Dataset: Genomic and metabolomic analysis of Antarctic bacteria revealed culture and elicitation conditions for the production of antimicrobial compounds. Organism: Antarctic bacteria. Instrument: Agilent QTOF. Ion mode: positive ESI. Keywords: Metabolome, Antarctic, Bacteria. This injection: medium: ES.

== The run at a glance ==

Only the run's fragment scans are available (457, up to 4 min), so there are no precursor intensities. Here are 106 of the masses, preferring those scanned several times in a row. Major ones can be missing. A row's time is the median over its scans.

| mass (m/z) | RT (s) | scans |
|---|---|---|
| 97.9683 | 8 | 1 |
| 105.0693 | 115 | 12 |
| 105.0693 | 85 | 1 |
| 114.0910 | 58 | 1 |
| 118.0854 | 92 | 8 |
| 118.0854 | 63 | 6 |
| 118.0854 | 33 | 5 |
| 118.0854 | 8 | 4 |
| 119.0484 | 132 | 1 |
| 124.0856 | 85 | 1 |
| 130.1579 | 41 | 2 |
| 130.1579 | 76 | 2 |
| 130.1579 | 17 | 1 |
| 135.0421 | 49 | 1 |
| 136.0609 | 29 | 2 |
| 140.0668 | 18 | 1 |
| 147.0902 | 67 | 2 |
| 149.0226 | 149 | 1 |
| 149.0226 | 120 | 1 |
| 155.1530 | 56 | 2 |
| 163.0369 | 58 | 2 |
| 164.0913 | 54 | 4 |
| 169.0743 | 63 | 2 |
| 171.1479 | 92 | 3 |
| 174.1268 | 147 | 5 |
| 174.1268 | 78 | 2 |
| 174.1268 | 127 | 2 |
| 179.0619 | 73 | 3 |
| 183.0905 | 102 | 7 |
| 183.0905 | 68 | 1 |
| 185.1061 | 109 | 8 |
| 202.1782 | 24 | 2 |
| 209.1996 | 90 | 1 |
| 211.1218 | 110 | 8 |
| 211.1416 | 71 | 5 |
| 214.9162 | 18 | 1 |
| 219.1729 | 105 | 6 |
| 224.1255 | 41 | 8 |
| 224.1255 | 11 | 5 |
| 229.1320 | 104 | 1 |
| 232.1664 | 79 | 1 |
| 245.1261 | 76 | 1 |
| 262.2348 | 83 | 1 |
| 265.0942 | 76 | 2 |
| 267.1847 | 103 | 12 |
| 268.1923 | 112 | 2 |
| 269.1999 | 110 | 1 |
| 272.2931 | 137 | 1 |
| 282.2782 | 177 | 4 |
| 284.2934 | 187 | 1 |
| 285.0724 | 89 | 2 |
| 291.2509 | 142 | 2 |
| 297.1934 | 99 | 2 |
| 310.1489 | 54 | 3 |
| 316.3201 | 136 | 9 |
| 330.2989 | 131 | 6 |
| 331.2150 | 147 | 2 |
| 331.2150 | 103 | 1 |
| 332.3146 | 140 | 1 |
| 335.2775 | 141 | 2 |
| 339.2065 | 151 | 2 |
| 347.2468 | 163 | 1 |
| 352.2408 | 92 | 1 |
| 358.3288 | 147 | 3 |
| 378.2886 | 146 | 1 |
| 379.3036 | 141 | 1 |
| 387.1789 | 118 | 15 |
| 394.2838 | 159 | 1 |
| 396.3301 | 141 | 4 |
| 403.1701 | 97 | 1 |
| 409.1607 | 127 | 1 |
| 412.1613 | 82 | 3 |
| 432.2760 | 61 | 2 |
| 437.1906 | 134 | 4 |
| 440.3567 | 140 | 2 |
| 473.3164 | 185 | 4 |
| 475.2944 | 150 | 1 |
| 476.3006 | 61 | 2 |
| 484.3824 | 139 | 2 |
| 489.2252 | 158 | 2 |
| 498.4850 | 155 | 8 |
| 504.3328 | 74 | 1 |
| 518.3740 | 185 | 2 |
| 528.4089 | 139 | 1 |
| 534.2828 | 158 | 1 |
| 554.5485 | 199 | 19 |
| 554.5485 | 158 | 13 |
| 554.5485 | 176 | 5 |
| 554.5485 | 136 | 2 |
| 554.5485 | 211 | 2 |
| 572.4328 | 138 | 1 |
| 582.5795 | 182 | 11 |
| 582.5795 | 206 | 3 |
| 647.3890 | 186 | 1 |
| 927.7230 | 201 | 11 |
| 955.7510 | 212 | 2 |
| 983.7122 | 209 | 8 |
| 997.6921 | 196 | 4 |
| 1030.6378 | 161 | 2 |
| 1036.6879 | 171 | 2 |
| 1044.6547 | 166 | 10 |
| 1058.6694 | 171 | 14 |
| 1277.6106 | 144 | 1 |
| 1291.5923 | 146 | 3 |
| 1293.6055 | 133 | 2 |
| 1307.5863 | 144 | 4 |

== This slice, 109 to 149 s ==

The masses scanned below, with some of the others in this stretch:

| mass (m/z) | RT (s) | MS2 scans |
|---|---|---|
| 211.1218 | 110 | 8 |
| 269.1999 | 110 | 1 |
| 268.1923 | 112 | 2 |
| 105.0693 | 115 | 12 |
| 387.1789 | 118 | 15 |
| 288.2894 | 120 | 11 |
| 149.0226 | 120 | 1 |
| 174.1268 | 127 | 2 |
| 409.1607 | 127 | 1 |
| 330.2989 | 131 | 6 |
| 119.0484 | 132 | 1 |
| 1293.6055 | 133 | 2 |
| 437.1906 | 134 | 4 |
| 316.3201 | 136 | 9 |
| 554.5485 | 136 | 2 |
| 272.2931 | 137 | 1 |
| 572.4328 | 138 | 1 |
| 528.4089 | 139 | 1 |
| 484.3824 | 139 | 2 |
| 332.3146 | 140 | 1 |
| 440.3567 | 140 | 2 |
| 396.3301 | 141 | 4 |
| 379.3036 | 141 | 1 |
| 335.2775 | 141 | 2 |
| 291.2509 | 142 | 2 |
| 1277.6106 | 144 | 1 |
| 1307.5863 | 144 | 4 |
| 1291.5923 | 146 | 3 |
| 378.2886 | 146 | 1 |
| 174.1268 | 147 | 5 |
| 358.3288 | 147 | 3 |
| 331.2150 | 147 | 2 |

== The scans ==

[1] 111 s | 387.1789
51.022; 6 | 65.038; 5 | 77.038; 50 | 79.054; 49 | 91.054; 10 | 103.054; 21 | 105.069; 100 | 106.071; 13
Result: Tentative formulas, best first: C22H27O6+ 0.80. Under C22H27O6+: peaks explained: 105.069 C8H9+, 103.054 C8H7+, 91.054 C7H7+, 79.054 C6H7+, 77.038 C6H5+, 65.038 C5H5+, 51.022 C4H3+. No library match.

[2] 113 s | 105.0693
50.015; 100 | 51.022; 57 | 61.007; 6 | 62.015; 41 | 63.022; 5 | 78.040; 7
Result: Composition C8H9+; not identified further.
Peaks:
  63.022 C5H3+ (loss of C3H6)
  51.022 C4H3+ (loss of C4H6)

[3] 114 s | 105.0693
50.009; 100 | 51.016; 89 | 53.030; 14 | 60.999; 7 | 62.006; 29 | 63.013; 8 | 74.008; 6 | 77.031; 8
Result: Composition C8H9+; not identified further. Some main peaks are unassigned, so the spectrum may be mixed.

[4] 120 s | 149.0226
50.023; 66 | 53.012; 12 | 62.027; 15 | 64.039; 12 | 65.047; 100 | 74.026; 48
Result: Best ion formula, uncertain: C8H5O3+. Some main peaks are unassigned, so the spectrum may be mixed.

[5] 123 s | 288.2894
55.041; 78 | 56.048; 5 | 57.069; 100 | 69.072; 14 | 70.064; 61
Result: Composition C17H38NO2+; not identified further. Likely class: Fatty Acyls.
Peaks:
  57.069 C4H9+

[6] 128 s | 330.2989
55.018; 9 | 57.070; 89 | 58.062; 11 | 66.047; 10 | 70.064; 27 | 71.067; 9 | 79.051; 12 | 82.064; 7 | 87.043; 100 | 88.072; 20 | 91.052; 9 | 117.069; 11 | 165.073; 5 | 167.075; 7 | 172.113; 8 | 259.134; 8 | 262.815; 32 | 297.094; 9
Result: C19H40NO3+; most likely C19H39NO3 as [M+H]+. No structure assigned.
Peaks:
  117.069 C9H9+
  91.052 C7H7+
  87.043 C4H7O2+
  82.064 C5H8N+
  70.064 C4H8N+
  57.070 C4H9+
  55.018 C3H3O+

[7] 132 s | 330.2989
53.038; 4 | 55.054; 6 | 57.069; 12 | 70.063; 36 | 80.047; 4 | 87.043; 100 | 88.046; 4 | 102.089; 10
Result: Composition C19H40NO3+; not identified further.
Peaks:
  87.043 C4H7O2+
  57.069 C4H9+
  55.054 C4H7+
  53.038 C4H5+

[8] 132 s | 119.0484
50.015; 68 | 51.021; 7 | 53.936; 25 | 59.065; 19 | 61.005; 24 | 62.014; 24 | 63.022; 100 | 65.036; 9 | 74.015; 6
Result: C8H7O+; most likely C8H6O as [M+H]+. No structure assigned.
Peaks:
  63.022 C5H3+ (loss of C3H4O)

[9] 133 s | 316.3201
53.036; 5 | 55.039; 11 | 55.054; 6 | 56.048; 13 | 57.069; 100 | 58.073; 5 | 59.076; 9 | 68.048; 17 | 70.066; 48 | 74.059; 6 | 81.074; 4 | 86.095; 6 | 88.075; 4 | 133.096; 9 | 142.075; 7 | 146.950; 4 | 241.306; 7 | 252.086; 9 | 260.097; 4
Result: [M+H]+ of C19H41NO2; a weak lead is 2-[2-hydroxyethyl(pentadecyl)amino]ethanol, CCCCCCCCCCCCCCCN(CCO)CCO or something close to it. Likely class: Organonitrogen compounds.
Peaks:
  88.075 C4H10NO+
  86.095 C5H12N+
  74.059 C3H8NO+
  70.066 C4H8N+
  68.048 C4H6N+
  57.069 C4H9+
  56.048 C3H6N+
  55.054 C4H7+

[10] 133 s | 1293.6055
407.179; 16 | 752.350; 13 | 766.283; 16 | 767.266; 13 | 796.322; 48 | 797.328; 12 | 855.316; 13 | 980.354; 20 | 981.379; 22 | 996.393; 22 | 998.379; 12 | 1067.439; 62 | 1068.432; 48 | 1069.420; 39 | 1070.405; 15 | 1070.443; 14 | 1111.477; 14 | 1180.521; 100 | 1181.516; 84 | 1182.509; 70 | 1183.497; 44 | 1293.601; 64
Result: C62H86N12NaO17+; most likely C62H86N12O17 as [M+Na]+. No structure assigned. Another ion of the same compound would help confirm this.

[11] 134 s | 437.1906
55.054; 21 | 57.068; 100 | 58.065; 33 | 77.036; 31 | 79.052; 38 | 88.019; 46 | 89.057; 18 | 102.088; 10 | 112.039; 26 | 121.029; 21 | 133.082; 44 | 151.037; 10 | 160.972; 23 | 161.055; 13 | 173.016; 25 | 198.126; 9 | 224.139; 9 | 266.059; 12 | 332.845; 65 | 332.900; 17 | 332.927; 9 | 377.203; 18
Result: Best ion formula, uncertain: C24H30NaO6+. A better scan would help confirm this. Some main peaks are unassigned, so the spectrum may be mixed.

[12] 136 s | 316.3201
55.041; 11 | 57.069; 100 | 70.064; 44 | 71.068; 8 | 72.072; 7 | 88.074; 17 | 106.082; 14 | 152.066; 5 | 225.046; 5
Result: Composition C19H42NO2+; not identified further. Likely class: Fatty Acyls.
Peaks:
  57.069 C4H9+

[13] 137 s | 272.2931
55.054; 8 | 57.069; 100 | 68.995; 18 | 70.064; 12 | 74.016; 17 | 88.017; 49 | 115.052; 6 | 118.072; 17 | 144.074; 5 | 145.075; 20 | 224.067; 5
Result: Best ion formula, uncertain: C17H38NO+. A better scan would help confirm this.

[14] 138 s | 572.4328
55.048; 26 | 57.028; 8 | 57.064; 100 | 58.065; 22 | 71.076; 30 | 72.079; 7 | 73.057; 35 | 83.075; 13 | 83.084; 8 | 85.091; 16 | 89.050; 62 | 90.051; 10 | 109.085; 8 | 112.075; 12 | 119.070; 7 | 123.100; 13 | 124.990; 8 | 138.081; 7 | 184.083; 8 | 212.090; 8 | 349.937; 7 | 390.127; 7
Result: Composition C28H62NO10+; not identified further. A better scan would help confirm this. Some main peaks are unassigned, so the spectrum may be mixed.

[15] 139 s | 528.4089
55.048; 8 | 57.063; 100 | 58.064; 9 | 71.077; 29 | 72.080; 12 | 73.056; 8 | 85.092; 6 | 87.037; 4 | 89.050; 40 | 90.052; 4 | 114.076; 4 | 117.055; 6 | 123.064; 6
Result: Best ion formula, uncertain: C26H58NO9+. A better scan would help confirm this. Some main peaks are unassigned, so the spectrum may be mixed.

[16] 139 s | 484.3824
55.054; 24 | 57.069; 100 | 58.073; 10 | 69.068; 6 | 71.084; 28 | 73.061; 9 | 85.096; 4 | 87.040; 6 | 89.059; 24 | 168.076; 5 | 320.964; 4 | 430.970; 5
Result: C24H54NO8+; most likely C24H50O8 as [M+NH4]+. No structure assigned. Likely class: Organooxygen compounds.
Peaks:
  89.059 C4H9O2+
  71.084 C5H11+
  69.068 C5H9+
  57.069 C4H9+
  55.054 C4H7+
Chance of each structure for C24H50O8 [M+NH4]+:
  CCCCCCCCCCOCCOCCOCCOCCOCCOCCOCCO 0.50
  CC(C)CCCCCCCOCCOCCOCCOCCOCCOCCOCCO 0.05
  CCCCCCCCOCCOCCOCCOCCOCCOCCOCCOCC 0.04
  something else 0.41

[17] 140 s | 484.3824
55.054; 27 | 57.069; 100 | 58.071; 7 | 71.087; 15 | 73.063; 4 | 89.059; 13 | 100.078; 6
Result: C24H54NO8+; most likely C24H50O8 as [M+NH4]+. No structure assigned. Likely class: Organooxygen compounds.
Peaks:
  89.059 C4H9O2+
  57.069 C4H9+
  55.054 C4H7+
Chance of each structure for C24H50O8 [M+NH4]+:
  CCCCCCCCCCOCCOCCOCCOCCOCCOCCOCCO 0.50
  CC(C)CCCCCCCOCCOCCOCCOCCOCCOCCOCCO 0.05
  CCCCCCCCOCCOCCOCCOCCOCCOCCOCCOCC 0.04
  something else 0.41

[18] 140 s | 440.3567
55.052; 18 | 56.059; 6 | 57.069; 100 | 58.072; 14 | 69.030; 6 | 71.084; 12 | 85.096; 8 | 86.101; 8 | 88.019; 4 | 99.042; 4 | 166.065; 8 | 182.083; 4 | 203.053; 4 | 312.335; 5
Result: [M+NH4]+ of C22H46O7; a weak lead is CCCCCCCCCCOCCOCCOCCOCCOCCOCCO or something close to it. A better scan would help confirm this.
Peaks:
  99.042 C5H7O2+
  71.084 C5H11+
  57.069 C4H9+

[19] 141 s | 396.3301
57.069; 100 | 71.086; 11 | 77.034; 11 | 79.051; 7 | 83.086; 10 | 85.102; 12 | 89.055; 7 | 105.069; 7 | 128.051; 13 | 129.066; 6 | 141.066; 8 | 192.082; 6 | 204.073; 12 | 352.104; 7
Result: C20H46NO6+; most likely C20H42O6 as [M+NH4]+. No structure assigned. Likely class: Organooxygen compounds. A better scan would help confirm this.
Peaks:
  105.069 C8H9+
  85.102 C6H13+
  83.086 C6H11+
  71.086 C5H11+
  57.069 C4H9+
Chance of each structure for C20H42O6 [M+NH4]+:
  2-[2-[2-[2-(2-decoxyethoxy)ethoxy]ethoxy]ethoxy]ethanol, CCCCCCCCCCOCCOCCOCCOCCOCCO 0.27
  CCCCCCC(C)CCOCCOCCOCCOCCOCCO 0.04
  something else 0.69

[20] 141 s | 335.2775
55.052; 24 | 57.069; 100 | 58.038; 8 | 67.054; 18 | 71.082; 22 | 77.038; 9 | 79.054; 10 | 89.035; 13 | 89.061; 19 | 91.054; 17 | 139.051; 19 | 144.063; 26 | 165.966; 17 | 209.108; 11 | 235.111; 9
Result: C18H39O5+; most likely C18H38O5 as [M+H]+. No structure assigned.
Peaks:
  91.054 C7H7+
  79.054 C6H7+
  77.038 C6H5+
  67.054 C5H7+
  57.069 C4H9+
Chance of each structure for C18H38O5 [M+H]+:
  2-[2-[2-(2-decoxyethoxy)ethoxy]ethoxy]ethanol, CCCCCCCCCCOCCOCCOCCOCCO 0.44
  something else 0.56

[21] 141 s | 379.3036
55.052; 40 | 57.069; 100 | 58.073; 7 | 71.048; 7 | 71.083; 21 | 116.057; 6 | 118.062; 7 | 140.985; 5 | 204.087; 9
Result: Comes out with scan 19, and the two masses fit one molecule, C20H42O6, as [M+NH4]+ there and [M+H]+ here. That would make the ion C20H43O6+.
Peaks:
  71.048 C4H7O+
  57.069 C4H9+

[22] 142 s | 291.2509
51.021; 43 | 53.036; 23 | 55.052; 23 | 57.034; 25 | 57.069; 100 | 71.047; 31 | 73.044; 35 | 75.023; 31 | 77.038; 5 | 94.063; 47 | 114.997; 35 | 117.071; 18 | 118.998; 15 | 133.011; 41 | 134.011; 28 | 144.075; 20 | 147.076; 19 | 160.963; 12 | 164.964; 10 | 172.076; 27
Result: Best ion formula, uncertain: C16H35O4+. A better scan would help confirm this. Some main peaks are unassigned, so the spectrum may be mixed.

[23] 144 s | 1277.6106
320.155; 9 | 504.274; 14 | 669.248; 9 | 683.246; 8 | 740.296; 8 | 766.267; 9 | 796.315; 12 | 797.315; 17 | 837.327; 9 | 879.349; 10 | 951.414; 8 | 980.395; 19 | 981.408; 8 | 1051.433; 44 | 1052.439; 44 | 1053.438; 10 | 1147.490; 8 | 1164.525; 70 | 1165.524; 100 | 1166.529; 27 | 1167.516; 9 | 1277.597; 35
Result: C62H86N12NaO16+; most likely C62H86N12O16 as [M+Na]+. No structure assigned.
Peaks:
  1147.490 C57H72N8NaO16+
Chance of each structure for C62H86N12O16 [M+Na]+:
  Actinomycin D, Cc1c2oc3c(C)ccc(C(=O)NC4C(=O)NC(C(C)C)C(=O)N5CCCC5C(=O)N(C)CC(=O)N(C)C(C(C)C)C(=O)OC4C)c3nc-2c(C(=O)NC2C(=O)NC(C(C)C)C(=O)N3CCCC3C(=O)N(C)CC(=O)N(C)C(C(C)C)C(=O)OC2C)c(N)c1=O 0.16
  Cc1c2oc3c(C)ccc(C(=O)OC(C)C4NC(=O)C(C(C)C)N(C)C(=O)CN(C)C(=O)C5CCCN5C(=O)C(C(C)C)NC4=O)c3nc-2c(C(=O)OC(C)C2NC(=O)C(C(C)C)N(C)C(=O)CN(C)C(=O)C3CCCN3C(=O)C(C(C)C)NC2=O)c(N)c1=O 0.09
  Cc1c2oc3c(C)ccc(C(=O)NC4C(=O)NC(C(C)C)C(=O)N5CCCC5C(=O)N(C)CC(=O)N(C)C(C(C)C)C(=O)OC4C)c3nc-2c(C(=O)NC2C(=O)CC2OC(=O)C(C(C)C)N(C)C(=O)CN(C)C(=O)C2CCCN2C(=O)C(N)C(C)C)c(N)c1=O 0.06
  Actinomycin D-CD, CCC(C)C1NC(=O)C(NC(=O)c2cccc3oc4c(C)c(=O)c(N)c(C(=O)NC5C(=O)NC(C(C)C)C(=O)N6CCCC6C(=O)N(C)CC(=O)N(C)C(C(C)C)C(=O)OC5C)c-4nc23)C(C)OC(=O)C(C(C)C)N(C)C(=O)CN(C)C(=O)C2CCCN2C1=O 0.05
  something else 0.64

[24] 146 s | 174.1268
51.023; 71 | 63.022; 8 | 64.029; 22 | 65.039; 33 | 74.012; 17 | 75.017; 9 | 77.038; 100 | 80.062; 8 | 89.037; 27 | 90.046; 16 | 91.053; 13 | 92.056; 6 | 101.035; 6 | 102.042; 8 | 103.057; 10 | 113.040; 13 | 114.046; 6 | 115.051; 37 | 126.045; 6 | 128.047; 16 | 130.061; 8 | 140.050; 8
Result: Composition C12H16N+; not identified further.
Peaks:
  91.053 C7H7+ (loss of C5H9N)
  89.037 C7H5+ (loss of C5H11N)
  77.038 C6H5+ (loss of C6H11N)
  65.039 C5H5+
  63.022 C5H3+
  51.023 C4H3+

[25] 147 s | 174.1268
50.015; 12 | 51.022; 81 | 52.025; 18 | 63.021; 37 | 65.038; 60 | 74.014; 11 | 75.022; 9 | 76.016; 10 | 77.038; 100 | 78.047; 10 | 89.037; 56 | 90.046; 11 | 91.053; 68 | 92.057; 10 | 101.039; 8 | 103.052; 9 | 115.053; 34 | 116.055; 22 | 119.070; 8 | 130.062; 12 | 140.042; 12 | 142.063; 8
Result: Composition C12H16N+; not identified further.
Peaks:
  115.053 C9H7+ (loss of C3H9N)
  101.039 C8H5+ (loss of C4H11N)
  91.053 C7H7+ (loss of C5H9N)
  89.037 C7H5+ (loss of C5H11N)
  77.038 C6H5+ (loss of C6H11N)
  65.038 C5H5+
  63.021 C5H3+
  51.022 C4H3+

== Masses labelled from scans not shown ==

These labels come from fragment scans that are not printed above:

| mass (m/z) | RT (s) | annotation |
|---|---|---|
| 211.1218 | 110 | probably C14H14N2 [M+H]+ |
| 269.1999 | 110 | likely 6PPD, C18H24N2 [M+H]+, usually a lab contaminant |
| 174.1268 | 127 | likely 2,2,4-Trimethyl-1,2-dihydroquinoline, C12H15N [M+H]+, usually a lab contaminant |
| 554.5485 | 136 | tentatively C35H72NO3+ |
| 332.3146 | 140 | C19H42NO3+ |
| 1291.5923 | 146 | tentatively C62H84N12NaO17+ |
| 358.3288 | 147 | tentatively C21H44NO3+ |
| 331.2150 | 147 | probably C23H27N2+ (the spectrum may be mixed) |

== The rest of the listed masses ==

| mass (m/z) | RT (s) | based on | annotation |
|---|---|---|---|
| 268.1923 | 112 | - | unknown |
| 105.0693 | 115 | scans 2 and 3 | C8H9+ |
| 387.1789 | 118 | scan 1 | unknown |
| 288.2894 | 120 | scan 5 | C17H38NO2+ |
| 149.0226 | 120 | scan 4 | tentatively C8H5O3+ (the spectrum may be mixed) |
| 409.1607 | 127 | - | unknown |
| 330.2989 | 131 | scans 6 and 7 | probably C19H39NO3 [M+H]+ |
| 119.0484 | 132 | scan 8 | probably C8H6O [M+H]+ |
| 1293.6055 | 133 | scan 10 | probably C62H86N12O17 [M+Na]+ |
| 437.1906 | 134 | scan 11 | tentatively C24H30NaO6+ (the spectrum may be mixed) |
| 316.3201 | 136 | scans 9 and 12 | tentatively 2-[2-hydroxyethyl(pentadecyl)amino]ethanol or an isomer, C19H41NO2 [M+H]+, usually a lab contaminant |
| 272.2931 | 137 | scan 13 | tentatively C17H38NO+ |
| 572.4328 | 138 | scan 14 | probably C28H62NO10+ (the spectrum may be mixed), in a PEG-type series, so probably a contaminant |
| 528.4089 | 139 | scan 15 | tentatively C26H58NO9+ (the spectrum may be mixed), in a PEG-type series, so probably a contaminant |
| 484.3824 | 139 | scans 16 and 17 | probably C24H50O8 [M+NH4]+, in a PEG-type series, so probably a contaminant |
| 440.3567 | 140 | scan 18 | tentatively CCCCCCCCCCOCCOCCOCCOCCOCCOCCO or an isomer, C22H46O7 [M+NH4]+, usually a lab contaminant |
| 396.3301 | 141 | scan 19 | probably C20H42O6 [M+NH4]+, in a PEG-type series, so probably a contaminant |
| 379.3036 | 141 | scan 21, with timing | probably [M+H]+ of the molecule that gives 396.3301 (C20H42O6), in a PEG-type series, so probably a contaminant |
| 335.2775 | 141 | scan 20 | probably C18H38O5 [M+H]+ |
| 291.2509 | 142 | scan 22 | tentatively C16H35O4+ (the spectrum may be mixed) |
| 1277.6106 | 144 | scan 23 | probably C62H86N12O16 [M+Na]+ |
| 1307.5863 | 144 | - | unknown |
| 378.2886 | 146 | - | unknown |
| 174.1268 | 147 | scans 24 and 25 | C12H16N+ |

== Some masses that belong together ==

- At 141 s, 2 masses probably come from one molecule, C20H42O6, in a PEG-type series, so probably a contaminant: 396.3301 [M+NH4]+ and 379.3036 [M+H]+.